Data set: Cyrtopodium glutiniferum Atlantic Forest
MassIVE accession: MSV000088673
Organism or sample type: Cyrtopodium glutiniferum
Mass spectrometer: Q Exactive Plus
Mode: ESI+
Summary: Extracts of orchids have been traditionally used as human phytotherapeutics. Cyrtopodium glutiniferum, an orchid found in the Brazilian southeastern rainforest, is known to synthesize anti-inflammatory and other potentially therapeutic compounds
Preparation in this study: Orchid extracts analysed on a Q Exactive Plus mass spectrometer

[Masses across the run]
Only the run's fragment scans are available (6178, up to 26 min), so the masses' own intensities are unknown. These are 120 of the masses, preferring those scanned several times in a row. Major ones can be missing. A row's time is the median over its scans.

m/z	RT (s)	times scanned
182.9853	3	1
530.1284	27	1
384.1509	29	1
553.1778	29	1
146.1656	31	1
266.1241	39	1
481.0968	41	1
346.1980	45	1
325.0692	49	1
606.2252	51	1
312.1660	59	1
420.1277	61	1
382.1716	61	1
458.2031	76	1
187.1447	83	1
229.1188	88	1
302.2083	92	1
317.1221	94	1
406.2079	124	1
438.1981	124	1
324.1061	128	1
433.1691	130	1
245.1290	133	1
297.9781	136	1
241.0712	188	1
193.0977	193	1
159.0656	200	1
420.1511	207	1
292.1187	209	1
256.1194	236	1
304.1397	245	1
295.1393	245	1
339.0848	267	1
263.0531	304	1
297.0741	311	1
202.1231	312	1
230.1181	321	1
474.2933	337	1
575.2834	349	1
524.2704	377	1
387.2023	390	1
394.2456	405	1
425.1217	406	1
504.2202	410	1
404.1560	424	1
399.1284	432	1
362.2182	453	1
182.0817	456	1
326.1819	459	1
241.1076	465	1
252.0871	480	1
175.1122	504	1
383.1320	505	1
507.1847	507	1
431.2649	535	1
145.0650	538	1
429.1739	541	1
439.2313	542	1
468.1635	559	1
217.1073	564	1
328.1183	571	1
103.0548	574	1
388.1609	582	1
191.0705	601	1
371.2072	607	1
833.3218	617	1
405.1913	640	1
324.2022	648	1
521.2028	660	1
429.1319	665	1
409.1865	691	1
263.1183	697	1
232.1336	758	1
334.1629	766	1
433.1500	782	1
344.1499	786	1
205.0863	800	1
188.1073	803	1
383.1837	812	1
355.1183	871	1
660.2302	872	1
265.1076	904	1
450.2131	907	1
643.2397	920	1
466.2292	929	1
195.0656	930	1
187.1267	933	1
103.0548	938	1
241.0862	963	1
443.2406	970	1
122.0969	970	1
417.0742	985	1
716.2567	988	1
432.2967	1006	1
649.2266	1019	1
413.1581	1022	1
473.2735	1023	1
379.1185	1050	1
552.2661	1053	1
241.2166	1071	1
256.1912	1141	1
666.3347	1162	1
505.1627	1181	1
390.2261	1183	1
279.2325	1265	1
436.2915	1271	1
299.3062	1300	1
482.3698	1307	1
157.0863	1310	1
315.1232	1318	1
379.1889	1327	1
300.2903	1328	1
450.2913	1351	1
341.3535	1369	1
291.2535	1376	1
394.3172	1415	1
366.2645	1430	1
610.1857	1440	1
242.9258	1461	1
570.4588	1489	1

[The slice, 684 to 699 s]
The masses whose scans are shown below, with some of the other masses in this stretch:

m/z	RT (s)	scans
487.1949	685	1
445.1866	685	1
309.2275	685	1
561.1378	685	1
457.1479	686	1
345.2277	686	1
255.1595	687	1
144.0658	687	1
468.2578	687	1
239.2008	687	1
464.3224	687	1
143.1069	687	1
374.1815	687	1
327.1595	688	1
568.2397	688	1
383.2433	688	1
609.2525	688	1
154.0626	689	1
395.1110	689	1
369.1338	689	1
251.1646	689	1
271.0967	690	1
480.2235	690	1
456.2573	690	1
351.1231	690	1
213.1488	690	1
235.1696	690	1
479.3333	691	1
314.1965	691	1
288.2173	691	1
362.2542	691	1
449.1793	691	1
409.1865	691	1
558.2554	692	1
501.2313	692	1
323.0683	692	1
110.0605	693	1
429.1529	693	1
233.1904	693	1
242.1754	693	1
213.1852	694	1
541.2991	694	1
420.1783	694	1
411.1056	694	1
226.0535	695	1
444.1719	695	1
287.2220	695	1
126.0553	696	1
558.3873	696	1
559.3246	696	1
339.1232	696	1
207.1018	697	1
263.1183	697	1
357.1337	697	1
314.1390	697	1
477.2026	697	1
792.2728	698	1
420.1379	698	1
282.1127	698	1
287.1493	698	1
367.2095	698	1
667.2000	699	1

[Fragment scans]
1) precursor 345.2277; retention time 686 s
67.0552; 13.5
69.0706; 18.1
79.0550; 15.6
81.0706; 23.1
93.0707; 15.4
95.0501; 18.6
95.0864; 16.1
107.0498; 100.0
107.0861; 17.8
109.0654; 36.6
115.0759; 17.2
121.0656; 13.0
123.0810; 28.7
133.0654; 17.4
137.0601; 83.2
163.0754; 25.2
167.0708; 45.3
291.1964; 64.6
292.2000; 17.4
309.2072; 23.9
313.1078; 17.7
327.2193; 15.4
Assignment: C18H33O6+; most likely C18H32O6 as [M+H]+. No structure assigned.
Ranked candidates for C18H32O6 [M+H]+: FA 18:2+4O, CCC(O)C1CC(O)C(C=CC(O)CCCCCCCC(=O)O)O1 (0.03) | delta14-10-PhytoF, CCC(O)C=CC1OC(C(O)CCCCCCCC(=O)O)CC1O (0.03) | delta14-9-PhytoF, CCC(O)C=CC(O)C1CC(O)C(CCCCCCCC(=O)O)O1 (0.03) | other (0.91)
Assigned peaks: 67.0552 C5H7+ | 69.0706 C5H9+ | 79.0550 C6H7+ | 81.0706 C6H9+ | 93.0707 C7H9+ | 95.0501 C6H7O+ | 95.0864 C7H11+ | 107.0498 C7H7O+ | 107.0861 C8H11+ | 109.0654 C7H9O+ | 115.0759 C6H11O2+ | 121.0656 C8H9O+ | 123.0810 C8H11O+ | 133.0654 C9H9O+ | 137.0601 C8H9O2+ | 163.0754 C10H11O2+ | 167.0708 C9H11O3+ | 291.1964 C18H27O3+ | 309.2072 C18H29O4+ | 327.2193 C18H31O5+

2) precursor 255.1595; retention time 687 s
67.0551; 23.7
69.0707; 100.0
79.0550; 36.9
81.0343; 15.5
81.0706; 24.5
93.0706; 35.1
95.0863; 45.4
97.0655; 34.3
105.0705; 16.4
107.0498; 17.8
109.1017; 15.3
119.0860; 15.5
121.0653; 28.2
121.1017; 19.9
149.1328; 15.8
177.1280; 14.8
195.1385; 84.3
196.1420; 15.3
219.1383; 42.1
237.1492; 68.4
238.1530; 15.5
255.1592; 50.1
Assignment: Composition C14H23O4+; not identified further.
Assigned peaks: 67.0551 C5H7+ | 69.0707 C5H9+ | 79.0550 C6H7+ | 81.0343 C5H5O+ | 81.0706 C6H9+ | 93.0706 C7H9+ | 95.0863 C7H11+ | 97.0655 C6H9O+ | 105.0705 C8H9+ | 107.0498 C7H7O+ | 109.1017 C8H13+ | 119.0860 C9H11+ | 121.0653 C8H9O+ | 121.1017 C9H13+ | 149.1328 C11H17+ | 177.1280 C12H17O+ | 195.1385 C12H19O2+ | 219.1383 C14H19O2+ | 237.1492 C14H21O3+ | 255.1592 precursor

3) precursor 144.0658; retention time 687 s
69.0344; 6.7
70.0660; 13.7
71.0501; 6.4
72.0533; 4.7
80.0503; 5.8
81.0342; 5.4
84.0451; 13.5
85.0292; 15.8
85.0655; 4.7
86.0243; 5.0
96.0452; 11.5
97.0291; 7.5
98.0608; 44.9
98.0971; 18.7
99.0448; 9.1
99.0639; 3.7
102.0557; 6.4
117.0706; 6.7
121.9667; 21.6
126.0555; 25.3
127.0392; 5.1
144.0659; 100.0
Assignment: Composition C6H10NO3+; not identified further.
Assigned peaks: 69.0344 C4H5O+ | 70.0660 C4H8N+ | 71.0501 C4H7O+ | 80.0503 C5H6N+ | 81.0342 C5H5O+ | 84.0451 C4H6NO+ | 85.0292 C4H5O2+ | 85.0655 C5H9O+ | 86.0243 C3H4NO2+ | 96.0452 C5H6NO+ | 97.0291 C5H5O2+ | 98.0608 C5H8NO+ | 99.0448 C5H7O2+ | 102.0557 C4H8NO2+ | 126.0555 C6H8NO2+ | 127.0392 C6H7O3+ | 144.0659 precursor

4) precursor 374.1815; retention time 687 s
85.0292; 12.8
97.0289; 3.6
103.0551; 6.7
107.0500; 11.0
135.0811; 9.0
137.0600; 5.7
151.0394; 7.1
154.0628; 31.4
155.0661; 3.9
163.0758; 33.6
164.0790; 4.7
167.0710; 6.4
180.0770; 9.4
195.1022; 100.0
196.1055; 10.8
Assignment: C17H28NO8+; most likely C17H24O8 as [M+NH4]+. No structure assigned.
Assigned peaks: 85.0292 C4H5O2+ | 103.0551 C8H7+ | 107.0500 C7H7O+ | 135.0811 C9H11O+ | 137.0600 C8H9O2+ | 151.0394 C8H7O3+ | 154.0628 C8H10O3+• | 163.0758 C10H11O2+ | 167.0710 C9H11O3+ | 195.1022 C11H15O3+

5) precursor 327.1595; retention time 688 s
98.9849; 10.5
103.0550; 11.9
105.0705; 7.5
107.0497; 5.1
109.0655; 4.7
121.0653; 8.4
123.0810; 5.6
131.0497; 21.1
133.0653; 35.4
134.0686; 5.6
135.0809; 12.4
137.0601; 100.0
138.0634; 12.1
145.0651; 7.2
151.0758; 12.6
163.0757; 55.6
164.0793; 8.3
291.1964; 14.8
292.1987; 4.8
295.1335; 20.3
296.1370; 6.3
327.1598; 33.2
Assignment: Composition C20H23O4+; not identified further.
Assigned peaks: 103.0550 C8H7+ | 105.0705 C8H9+ | 107.0497 C7H7O+ | 109.0655 C7H9O+ | 121.0653 C8H9O+ | 123.0810 C8H11O+ | 131.0497 C9H7O+ | 133.0653 C9H9O+ | 135.0809 C9H11O+ | 137.0601 C8H9O2+ | 145.0651 C10H9O+ | 151.0758 C9H11O2+ | 163.0757 C10H11O2+ | 295.1335 C19H19O3+ | 327.1598 precursor

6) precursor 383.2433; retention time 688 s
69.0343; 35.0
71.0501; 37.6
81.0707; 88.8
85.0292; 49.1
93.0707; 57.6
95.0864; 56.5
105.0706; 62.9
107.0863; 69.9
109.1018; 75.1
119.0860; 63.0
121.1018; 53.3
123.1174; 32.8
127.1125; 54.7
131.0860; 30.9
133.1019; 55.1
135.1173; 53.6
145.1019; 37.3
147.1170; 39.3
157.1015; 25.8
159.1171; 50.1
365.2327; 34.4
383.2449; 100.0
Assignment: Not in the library, but it fragments like 1-methyl-4-(6-methylhept-5-en-2-yl)-2,3-dioxabicyclo[2.2.2]oct-5-ene (CC(C)=CCCC(C)C12C=CC(C)(CC1)OO2) offset by +146.0579 = +C6H10O4. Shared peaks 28, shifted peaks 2. Ion C21H35O6+, neutral C21H34O6. The scaffold is a hypothesis.
Assigned peaks: 71.0501 C4H7O+ | 81.0707 C6H9+ | 93.0707 C7H9+ | 95.0864 C7H11+ | 105.0706 C8H9+ | 107.0863 C8H11+ | 109.1018 C8H13+ | 119.0860 C9H11+ | 121.1018 C9H13+ | 123.1174 C9H15+ | 131.0860 C10H11+ | 133.1019 C10H13+ | 135.1173 C10H15+ | 145.1019 C11H13+ | 147.1170 C11H15+ | 159.1171 C12H15+ | 383.2449 precursor

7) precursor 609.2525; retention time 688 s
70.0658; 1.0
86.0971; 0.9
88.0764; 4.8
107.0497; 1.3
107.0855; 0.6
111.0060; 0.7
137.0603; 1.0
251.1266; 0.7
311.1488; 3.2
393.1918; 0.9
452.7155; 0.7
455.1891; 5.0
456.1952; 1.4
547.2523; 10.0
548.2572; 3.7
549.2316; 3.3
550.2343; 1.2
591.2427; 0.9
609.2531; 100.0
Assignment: Level 4: C25H31F3N10O5 | [M+H]+.
Assigned peaks: 70.0658 C4H8N+ | 86.0971 C5H12N+ | 88.0764 C4H10NO+ | 107.0497 C7H7O+ | 107.0855 C8H11+ | 111.0060 C3H2F3O+ | 137.0603 C8H9O2+ | 547.2523 C24H30F3N10O2+ | 549.2316 C23H28F3N10O3+ | 591.2427 C25H30F3N10O4+ | 609.2531 precursor

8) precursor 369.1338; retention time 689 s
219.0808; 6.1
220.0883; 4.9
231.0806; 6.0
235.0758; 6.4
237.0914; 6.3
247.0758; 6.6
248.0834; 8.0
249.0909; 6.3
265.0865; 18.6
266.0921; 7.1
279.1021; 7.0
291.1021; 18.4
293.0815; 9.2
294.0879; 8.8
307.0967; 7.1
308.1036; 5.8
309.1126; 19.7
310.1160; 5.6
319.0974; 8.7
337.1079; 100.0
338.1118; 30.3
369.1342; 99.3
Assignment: Composition C21H21O6+; not identified further.
Assigned peaks: 219.0808 C16H11O+ | 235.0758 C16H11O2+ | 237.0914 C16H13O2+ | 247.0758 C17H11O2+ | 265.0865 C17H13O3+ | 279.1021 C18H15O3+ | 293.0815 C18H13O4+ | 319.0974 C20H15O4+ | 337.1079 C20H17O5+ | 369.1342 precursor

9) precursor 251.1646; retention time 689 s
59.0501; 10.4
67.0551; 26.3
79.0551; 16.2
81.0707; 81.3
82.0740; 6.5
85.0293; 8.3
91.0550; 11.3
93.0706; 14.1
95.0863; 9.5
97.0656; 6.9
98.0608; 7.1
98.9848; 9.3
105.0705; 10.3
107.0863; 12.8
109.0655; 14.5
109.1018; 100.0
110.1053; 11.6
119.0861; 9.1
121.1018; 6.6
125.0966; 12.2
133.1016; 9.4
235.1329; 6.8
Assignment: C15H23O3+; most likely C15H22O3 as [M+H]+. No structure assigned.
Assigned peaks: 59.0501 C3H7O+ | 67.0551 C5H7+ | 79.0551 C6H7+ | 81.0707 C6H9+ | 85.0293 C4H5O2+ | 91.0550 C7H7+ | 93.0706 C7H9+ | 95.0863 C7H11+ | 97.0656 C6H9O+ | 105.0705 C8H9+ | 107.0863 C8H11+ | 109.0655 C7H9O+ | 109.1018 C8H13+ | 119.0861 C9H11+ | 121.1018 C9H13+ | 125.0966 C8H13O+ | 133.1016 C10H13+

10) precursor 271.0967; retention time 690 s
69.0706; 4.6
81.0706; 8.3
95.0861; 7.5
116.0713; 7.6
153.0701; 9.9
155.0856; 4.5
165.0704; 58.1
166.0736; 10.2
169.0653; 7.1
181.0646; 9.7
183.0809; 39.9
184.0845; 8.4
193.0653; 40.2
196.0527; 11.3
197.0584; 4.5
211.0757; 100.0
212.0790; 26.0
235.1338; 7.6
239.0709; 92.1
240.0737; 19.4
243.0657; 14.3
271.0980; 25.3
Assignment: Composition C16H15O4+; not identified further.
Assigned peaks: 69.0706 C5H9+ | 81.0706 C6H9+ | 153.0701 C12H9+ | 155.0856 C12H11+ | 165.0704 C13H9+ | 169.0653 C12H9O+ | 183.0809 C13H11O+ | 193.0653 C14H9O+ | 196.0527 C13H8O2+• | 211.0757 C14H11O2+ | 239.0709 C15H11O3+ | 243.0657 C14H11O4+ | 271.0980 precursor

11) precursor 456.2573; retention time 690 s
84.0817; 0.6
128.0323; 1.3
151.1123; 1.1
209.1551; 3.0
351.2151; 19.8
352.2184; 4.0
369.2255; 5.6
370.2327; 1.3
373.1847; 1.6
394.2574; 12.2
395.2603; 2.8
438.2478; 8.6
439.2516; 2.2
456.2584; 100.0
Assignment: C21H39NNaO8+; most likely C21H39NO8 as [M+Na]+. No structure assigned.
Assigned peaks: 128.0323 C3H7NNaO3+ | 151.1123 C10H15O+ | 209.1551 C13H21O2+ | 351.2151 C18H32NaO5+ | 373.1847 C16H30NaO8+ | 394.2574 C20H37NNaO5+ | 438.2478 C21H37NNaO7+ | 456.2584 precursor

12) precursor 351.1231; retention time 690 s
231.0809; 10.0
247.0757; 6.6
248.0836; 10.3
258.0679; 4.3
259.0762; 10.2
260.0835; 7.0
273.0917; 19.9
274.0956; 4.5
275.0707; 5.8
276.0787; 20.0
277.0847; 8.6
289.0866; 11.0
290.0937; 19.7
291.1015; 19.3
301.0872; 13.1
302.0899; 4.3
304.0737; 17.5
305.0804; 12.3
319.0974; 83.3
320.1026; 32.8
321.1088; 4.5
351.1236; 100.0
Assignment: Composition C21H19O5+; not identified further.
Assigned peaks: 231.0809 C17H11O+ | 248.0836 C17H12O2+• | 259.0762 C18H11O2+ | 273.0917 C19H13O2+ | 276.0787 C18H12O3+• | 289.0866 C19H13O3+ | 301.0872 C20H13O3+ | 304.0737 C19H12O4+• | 319.0974 C20H15O4+ | 351.1236 precursor

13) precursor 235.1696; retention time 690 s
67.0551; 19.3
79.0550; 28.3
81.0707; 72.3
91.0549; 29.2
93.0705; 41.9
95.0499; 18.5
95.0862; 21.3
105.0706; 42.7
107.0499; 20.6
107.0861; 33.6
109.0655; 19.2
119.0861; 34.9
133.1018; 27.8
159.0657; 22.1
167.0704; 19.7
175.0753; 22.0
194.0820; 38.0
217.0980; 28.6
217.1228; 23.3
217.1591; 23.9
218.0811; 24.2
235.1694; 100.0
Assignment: Composition C15H23O2+; not identified further.
Assigned peaks: 67.0551 C5H7+ | 79.0550 C6H7+ | 81.0707 C6H9+ | 91.0549 C7H7+ | 93.0705 C7H9+ | 95.0499 C6H7O+ | 95.0862 C7H11+ | 105.0706 C8H9+ | 107.0499 C7H7O+ | 107.0861 C8H11+ | 109.0655 C7H9O+ | 119.0861 C9H11+ | 133.1018 C10H13+ | 217.1591 C15H21O+ | 235.1694 precursor

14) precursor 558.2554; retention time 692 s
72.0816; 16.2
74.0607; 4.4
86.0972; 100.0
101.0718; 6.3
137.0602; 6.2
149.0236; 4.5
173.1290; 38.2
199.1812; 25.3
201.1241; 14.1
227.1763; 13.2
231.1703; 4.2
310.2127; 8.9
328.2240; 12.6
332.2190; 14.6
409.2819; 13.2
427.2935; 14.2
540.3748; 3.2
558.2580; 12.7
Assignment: Small ions: 173.1290 C8H17N2O2+, 101.0718 C4H9N2O+, 86.0972 C5H12N+, 72.0816 C4H10N+. Commonly read as 86.0972 (leucine or isoleucine immonium), though other structures fit. Formula: undetermined. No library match.

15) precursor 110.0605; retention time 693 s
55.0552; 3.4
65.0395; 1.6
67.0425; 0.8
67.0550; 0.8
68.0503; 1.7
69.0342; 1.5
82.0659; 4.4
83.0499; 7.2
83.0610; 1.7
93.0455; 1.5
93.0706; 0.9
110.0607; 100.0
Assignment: Composition C6H8NO+; not identified further.
Assigned peaks: 55.0552 C4H7+ | 65.0395 C5H5+ | 67.0550 C5H7+ | 68.0503 C4H6N+ | 69.0342 C4H5O+ | 82.0659 C5H8N+ | 83.0499 C5H7O+ | 110.0607 precursor

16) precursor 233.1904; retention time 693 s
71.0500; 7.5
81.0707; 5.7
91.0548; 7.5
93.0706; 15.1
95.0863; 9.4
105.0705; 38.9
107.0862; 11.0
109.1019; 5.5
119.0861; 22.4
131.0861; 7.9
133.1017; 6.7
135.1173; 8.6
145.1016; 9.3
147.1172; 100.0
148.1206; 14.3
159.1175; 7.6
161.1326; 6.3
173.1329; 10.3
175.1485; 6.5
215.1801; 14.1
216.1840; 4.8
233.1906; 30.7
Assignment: Composition C16H25O+; not identified further.
Assigned peaks: 71.0500 C4H7O+ | 81.0707 C6H9+ | 91.0548 C7H7+ | 93.0706 C7H9+ | 95.0863 C7H11+ | 105.0705 C8H9+ | 107.0862 C8H11+ | 109.1019 C8H13+ | 119.0861 C9H11+ | 131.0861 C10H11+ | 133.1017 C10H13+ | 135.1173 C10H15+ | 145.1016 C11H13+ | 147.1172 C11H15+ | 159.1175 C12H15+ | 161.1326 C12H17+ | 173.1329 C13H17+ | 175.1485 C13H19+ | 215.1801 C16H23+ | 233.1906 precursor

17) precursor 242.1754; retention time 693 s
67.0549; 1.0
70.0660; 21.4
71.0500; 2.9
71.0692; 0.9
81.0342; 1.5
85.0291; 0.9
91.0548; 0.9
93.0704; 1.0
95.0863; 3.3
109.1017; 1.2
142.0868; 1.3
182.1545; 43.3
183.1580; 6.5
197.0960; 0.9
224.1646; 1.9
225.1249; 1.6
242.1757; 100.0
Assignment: C13H24NO3+; most likely C13H23NO3 as [M+H]+. No structure assigned.
Assigned peaks: 70.0660 C4H8N+ | 71.0500 C4H7O+ | 95.0863 C7H11+ | 182.1545 C11H20NO+ | 242.1757 precursor

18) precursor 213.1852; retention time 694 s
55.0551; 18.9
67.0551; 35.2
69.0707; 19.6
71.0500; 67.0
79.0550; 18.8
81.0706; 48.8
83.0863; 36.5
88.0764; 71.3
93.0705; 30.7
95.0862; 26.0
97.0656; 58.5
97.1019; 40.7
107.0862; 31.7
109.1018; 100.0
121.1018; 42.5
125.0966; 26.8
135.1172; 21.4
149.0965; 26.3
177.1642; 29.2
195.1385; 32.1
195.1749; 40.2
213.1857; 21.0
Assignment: C13H25O2+; most likely C13H24O2 as [M+H]+. No structure assigned.
Assigned peaks: 55.0551 C4H7+ | 67.0551 C5H7+ | 69.0707 C5H9+ | 71.0500 C4H7O+ | 79.0550 C6H7+ | 81.0706 C6H9+ | 83.0863 C6H11+ | 93.0705 C7H9+ | 95.0862 C7H11+ | 97.0656 C6H9O+ | 97.1019 C7H13+ | 107.0862 C8H11+ | 109.1018 C8H13+ | 125.0966 C8H13O+ | 135.1172 C10H15+ | 177.1642 C13H21+ | 195.1749 C13H23O+ | 213.1857 precursor

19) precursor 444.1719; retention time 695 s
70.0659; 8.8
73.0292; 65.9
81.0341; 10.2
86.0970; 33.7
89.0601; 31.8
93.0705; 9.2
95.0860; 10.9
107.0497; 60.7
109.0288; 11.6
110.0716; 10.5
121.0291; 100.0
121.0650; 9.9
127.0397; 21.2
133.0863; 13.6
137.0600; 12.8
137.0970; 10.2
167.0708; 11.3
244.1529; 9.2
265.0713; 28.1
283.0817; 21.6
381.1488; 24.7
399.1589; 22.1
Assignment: Small ions: 137.0970 C9H13O+, 133.0863 C6H13O3+, 127.0397 C6H7O3+, 121.0650 C8H9O+, 110.0716 C5H8N3+, 109.0288 C6H5O2+, 107.0497 C7H7O+, 95.0860 C7H11+, 93.0705 C7H9+, 89.0601 C4H9O2+, 86.0970 C5H12N+, 81.0341 C5H5O+, 73.0292 C3H5O2+, 70.0659 C4H8N+. Commonly read as 89.0601 (polyethylene glycol unit), 86.0970 (leucine or isoleucine immonium), though other structures fit. Formula: undetermined. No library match.

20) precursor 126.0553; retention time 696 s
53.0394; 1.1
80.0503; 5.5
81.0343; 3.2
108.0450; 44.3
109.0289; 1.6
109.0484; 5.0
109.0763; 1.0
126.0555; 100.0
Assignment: Composition C6H8NO2+; not identified further.
Assigned peaks: 80.0503 C5H6N+ | 81.0343 C5H5O+ | 108.0450 C6H6NO+ | 126.0555 precursor

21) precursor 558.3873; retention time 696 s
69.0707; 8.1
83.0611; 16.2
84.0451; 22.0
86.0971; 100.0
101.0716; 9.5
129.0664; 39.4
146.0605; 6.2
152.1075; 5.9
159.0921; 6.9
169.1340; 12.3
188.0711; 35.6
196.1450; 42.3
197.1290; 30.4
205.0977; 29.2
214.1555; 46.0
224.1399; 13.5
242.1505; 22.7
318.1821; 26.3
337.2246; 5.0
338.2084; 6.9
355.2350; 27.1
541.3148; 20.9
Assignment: Small ions: 169.1340 C9H17N2O+, 159.0921 C10H11N2+, 152.1075 C9H14NO+, 146.0605 C9H8NO+, 129.0664 C5H9N2O2+, 101.0716 C4H9N2O+, 86.0971 C5H12N+, 84.0451 C4H6NO+, 83.0611 C4H7N2+, 69.0707 C5H9+. Commonly read as 86.0971 (leucine or isoleucine immonium), 84.0451 (glutamate or glutamine fragment), though other structures fit. Tentative formulas, best first: C27H52N5O7+ 0.24. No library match.

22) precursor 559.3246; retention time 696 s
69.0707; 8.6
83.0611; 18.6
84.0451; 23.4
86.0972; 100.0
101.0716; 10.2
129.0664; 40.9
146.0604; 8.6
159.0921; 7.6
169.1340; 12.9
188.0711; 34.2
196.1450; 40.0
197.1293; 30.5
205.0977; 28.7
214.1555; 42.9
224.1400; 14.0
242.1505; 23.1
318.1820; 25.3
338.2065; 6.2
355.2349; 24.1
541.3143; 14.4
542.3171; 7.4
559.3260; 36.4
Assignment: C28H43N6O6+; most likely C28H42N6O6 as [M+H]+. No structure assigned.
Assigned peaks: 69.0707 C5H9+ | 83.0611 C4H7N2+ | 84.0451 C4H6NO+ | 86.0972 C5H12N+ | 101.0716 C4H9N2O+ | 129.0664 C5H9N2O2+ | 146.0604 C9H8NO+ | 159.0921 C10H11N2+ | 169.1340 C9H17N2O+ | 188.0711 C11H10NO2+ | 196.1450 C10H18N3O+ | 197.1293 C10H17N2O2+ | 205.0977 C11H13N2O2+ | 214.1555 C10H20N3O2+ | 224.1400 C11H18N3O2+ | 242.1505 C11H20N3O3+ | 318.1820 C17H24N3O3+ | 355.2349 C17H31N4O4+ | 559.3260 precursor

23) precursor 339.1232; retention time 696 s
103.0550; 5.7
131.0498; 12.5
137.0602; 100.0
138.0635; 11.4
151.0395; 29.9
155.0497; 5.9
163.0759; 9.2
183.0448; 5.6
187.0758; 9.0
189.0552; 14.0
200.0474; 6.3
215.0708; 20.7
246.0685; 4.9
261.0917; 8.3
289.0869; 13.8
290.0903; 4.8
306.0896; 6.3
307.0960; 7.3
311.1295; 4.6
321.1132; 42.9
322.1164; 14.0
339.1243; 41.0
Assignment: Composition C20H19O5+; not identified further.
Assigned peaks: 103.0550 C8H7+ | 131.0498 C9H7O+ | 137.0602 C8H9O2+ | 151.0395 C8H7O3+ | 155.0497 C11H7O+ | 163.0759 C10H11O2+ | 183.0448 C12H7O2+ | 187.0758 C12H11O2+ | 189.0552 C11H9O3+ | 215.0708 C13H11O3+ | 261.0917 C18H13O2+ | 289.0869 C19H13O3+ | 311.1295 C19H19O4+ | 321.1132 C20H17O4+ | 339.1243 precursor

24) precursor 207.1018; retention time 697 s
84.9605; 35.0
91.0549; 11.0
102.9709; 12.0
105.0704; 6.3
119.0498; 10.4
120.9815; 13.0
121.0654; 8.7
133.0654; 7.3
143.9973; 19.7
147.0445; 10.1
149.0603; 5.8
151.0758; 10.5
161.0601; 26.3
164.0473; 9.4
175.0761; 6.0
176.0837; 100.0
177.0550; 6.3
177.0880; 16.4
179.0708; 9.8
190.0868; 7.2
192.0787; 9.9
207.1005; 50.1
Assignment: Losses from the precursor: C2H6O to 161.0601. Small ions: 121.0654 C8H9O+, 105.0704 C8H9+, 91.0549 C7H7+. Formula: undetermined. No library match.

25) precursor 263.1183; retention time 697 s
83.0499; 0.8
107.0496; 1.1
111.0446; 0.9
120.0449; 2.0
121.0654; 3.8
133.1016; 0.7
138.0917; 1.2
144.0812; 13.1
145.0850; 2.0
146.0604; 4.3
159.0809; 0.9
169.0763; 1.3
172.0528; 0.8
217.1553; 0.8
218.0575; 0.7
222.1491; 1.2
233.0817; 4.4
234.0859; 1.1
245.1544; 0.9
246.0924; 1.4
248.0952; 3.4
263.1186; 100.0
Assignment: C17H15N2O+; most likely C17H14N2O as [M+H]+. No structure assigned.
Ranked candidates for C17H14N2O [M+H]+: 2-(4,9-dihydro-3H-pyrido[3,4-b]indol-1-yl)phenol, Oc1ccccc1C1=NCCc2c1[nH]c1ccccc21 (0.18) | Oc1ccc(C2=NCCc3c2[nH]c2ccccc32)cc1 (in silico) (0.09) | other (0.73)
Assigned peaks: 83.0499 C5H7O+ | 107.0496 C7H7O+ | 120.0449 C7H6NO+ | 121.0654 C8H9O+ | 144.0812 C10H10N+ | 146.0604 C9H8NO+ | 159.0809 C11H11O+ | 169.0763 C11H9N2+ | 246.0924 C17H12NO+ | 248.0952 C16H12N2O+• | 263.1186 precursor

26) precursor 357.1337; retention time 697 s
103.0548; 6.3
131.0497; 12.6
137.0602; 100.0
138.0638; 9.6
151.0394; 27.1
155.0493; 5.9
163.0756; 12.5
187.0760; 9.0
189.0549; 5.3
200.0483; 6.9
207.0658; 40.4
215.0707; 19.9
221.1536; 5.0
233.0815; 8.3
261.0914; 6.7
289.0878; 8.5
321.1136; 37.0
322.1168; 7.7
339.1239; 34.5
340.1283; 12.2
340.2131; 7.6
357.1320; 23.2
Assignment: C20H21O6+; most likely C20H20O6 as [M+H]+. No structure assigned.
Assigned peaks: 103.0548 C8H7+ | 131.0497 C9H7O+ | 137.0602 C8H9O2+ | 151.0394 C8H7O3+ | 155.0493 C11H7O+ | 163.0756 C10H11O2+ | 187.0760 C12H11O2+ | 189.0549 C11H9O3+ | 207.0658 C11H11O4+ | 215.0707 C13H11O3+ | 233.0815 C13H13O4+ | 289.0878 C19H13O3+ | 321.1136 C20H17O4+ | 339.1239 C20H19O5+ | 357.1320 precursor

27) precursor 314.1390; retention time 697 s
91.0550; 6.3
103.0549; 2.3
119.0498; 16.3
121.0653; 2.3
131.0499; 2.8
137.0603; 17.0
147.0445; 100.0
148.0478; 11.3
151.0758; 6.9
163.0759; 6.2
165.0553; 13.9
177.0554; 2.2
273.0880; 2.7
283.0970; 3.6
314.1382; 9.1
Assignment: Composition C18H20NO4+; not identified further.
Assigned peaks: 91.0550 C7H7+ | 119.0498 C8H7O+ | 137.0603 C8H9O2+ | 147.0445 C9H7O2+ | 151.0758 C9H11O2+ | 163.0759 C10H11O2+ | 165.0553 C9H9O3+ | 314.1382 precursor

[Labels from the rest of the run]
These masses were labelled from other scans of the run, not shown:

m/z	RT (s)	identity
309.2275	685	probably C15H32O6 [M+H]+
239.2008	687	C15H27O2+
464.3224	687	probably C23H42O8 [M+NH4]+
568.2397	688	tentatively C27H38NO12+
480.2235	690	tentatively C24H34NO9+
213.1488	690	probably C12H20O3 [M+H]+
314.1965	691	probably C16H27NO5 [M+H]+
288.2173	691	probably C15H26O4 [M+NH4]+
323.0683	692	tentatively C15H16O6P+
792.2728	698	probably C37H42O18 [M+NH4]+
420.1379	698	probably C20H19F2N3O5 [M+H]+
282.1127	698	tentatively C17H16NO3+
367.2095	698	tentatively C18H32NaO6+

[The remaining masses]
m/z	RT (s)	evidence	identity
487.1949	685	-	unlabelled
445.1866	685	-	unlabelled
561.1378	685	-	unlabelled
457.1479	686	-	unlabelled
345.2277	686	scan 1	probably C18H32O6 [M+H]+
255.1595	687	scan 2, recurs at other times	C14H23O4+ (perhaps background, or a peak's tail)
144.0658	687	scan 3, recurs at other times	C6H10NO3+ (perhaps background, or a peak's tail)
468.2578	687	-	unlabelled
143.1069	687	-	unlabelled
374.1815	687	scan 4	probably C17H24O8 [M+NH4]+
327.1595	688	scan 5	C20H23O4+
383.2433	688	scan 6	C21H35O6+
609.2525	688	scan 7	probably C25H31F3N10O5 [M+H]+
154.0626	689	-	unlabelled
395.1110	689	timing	probably [M+K]+ of the molecule that gives 374.1815 (C17H24O8)
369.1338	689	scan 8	C21H21O6+
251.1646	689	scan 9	probably C15H22O3 [M+H]+
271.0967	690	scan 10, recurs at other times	C16H15O4+ (perhaps background, or a peak's tail)
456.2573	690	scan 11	probably C21H39NO8 [M+Na]+
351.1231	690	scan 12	C21H19O5+
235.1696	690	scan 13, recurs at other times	C15H23O2+ (perhaps background, or a peak's tail)
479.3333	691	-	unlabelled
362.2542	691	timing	probably [M+NH4]+ of the molecule that gives 345.2277 (C18H32O6)
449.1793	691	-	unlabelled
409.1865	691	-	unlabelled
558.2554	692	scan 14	unlabelled
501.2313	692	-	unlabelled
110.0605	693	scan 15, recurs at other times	C6H8NO+ (perhaps background, or a peak's tail)
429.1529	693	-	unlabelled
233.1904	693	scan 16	C16H25O+
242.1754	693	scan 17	probably C13H23NO3 [M+H]+
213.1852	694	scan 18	probably C13H24O2 [M+H]+
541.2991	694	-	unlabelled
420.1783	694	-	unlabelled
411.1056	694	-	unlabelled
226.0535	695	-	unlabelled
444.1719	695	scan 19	unlabelled
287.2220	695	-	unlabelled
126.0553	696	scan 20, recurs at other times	C6H8NO2+ (perhaps background, or a peak's tail)
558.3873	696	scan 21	unlabelled
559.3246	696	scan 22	probably C28H42N6O6 [M+H]+
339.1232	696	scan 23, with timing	probably [M+H-H2O]+ of the molecule that gives 357.1337 (C20H20O6)
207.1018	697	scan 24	unlabelled
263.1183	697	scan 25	probably C17H14N2O [M+H]+
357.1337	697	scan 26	probably C20H20O6 [M+H]+
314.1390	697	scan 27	C18H20NO4+
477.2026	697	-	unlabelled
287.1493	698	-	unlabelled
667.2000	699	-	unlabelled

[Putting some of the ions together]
- At 686 s, 2 masses probably come from one molecule, C18H32O6: 345.2277 [M+H]+ and 362.2542 [M+NH4]+.
- At 687 s, 2 masses probably come from one molecule, C17H24O8: 374.1815 [M+NH4]+ and 395.1110 [M+K]+.
- At 697 s, 2 masses probably come from one molecule, C20H20O6: 357.1337 [M+H]+ and 339.1232 [M+H-H2O]+.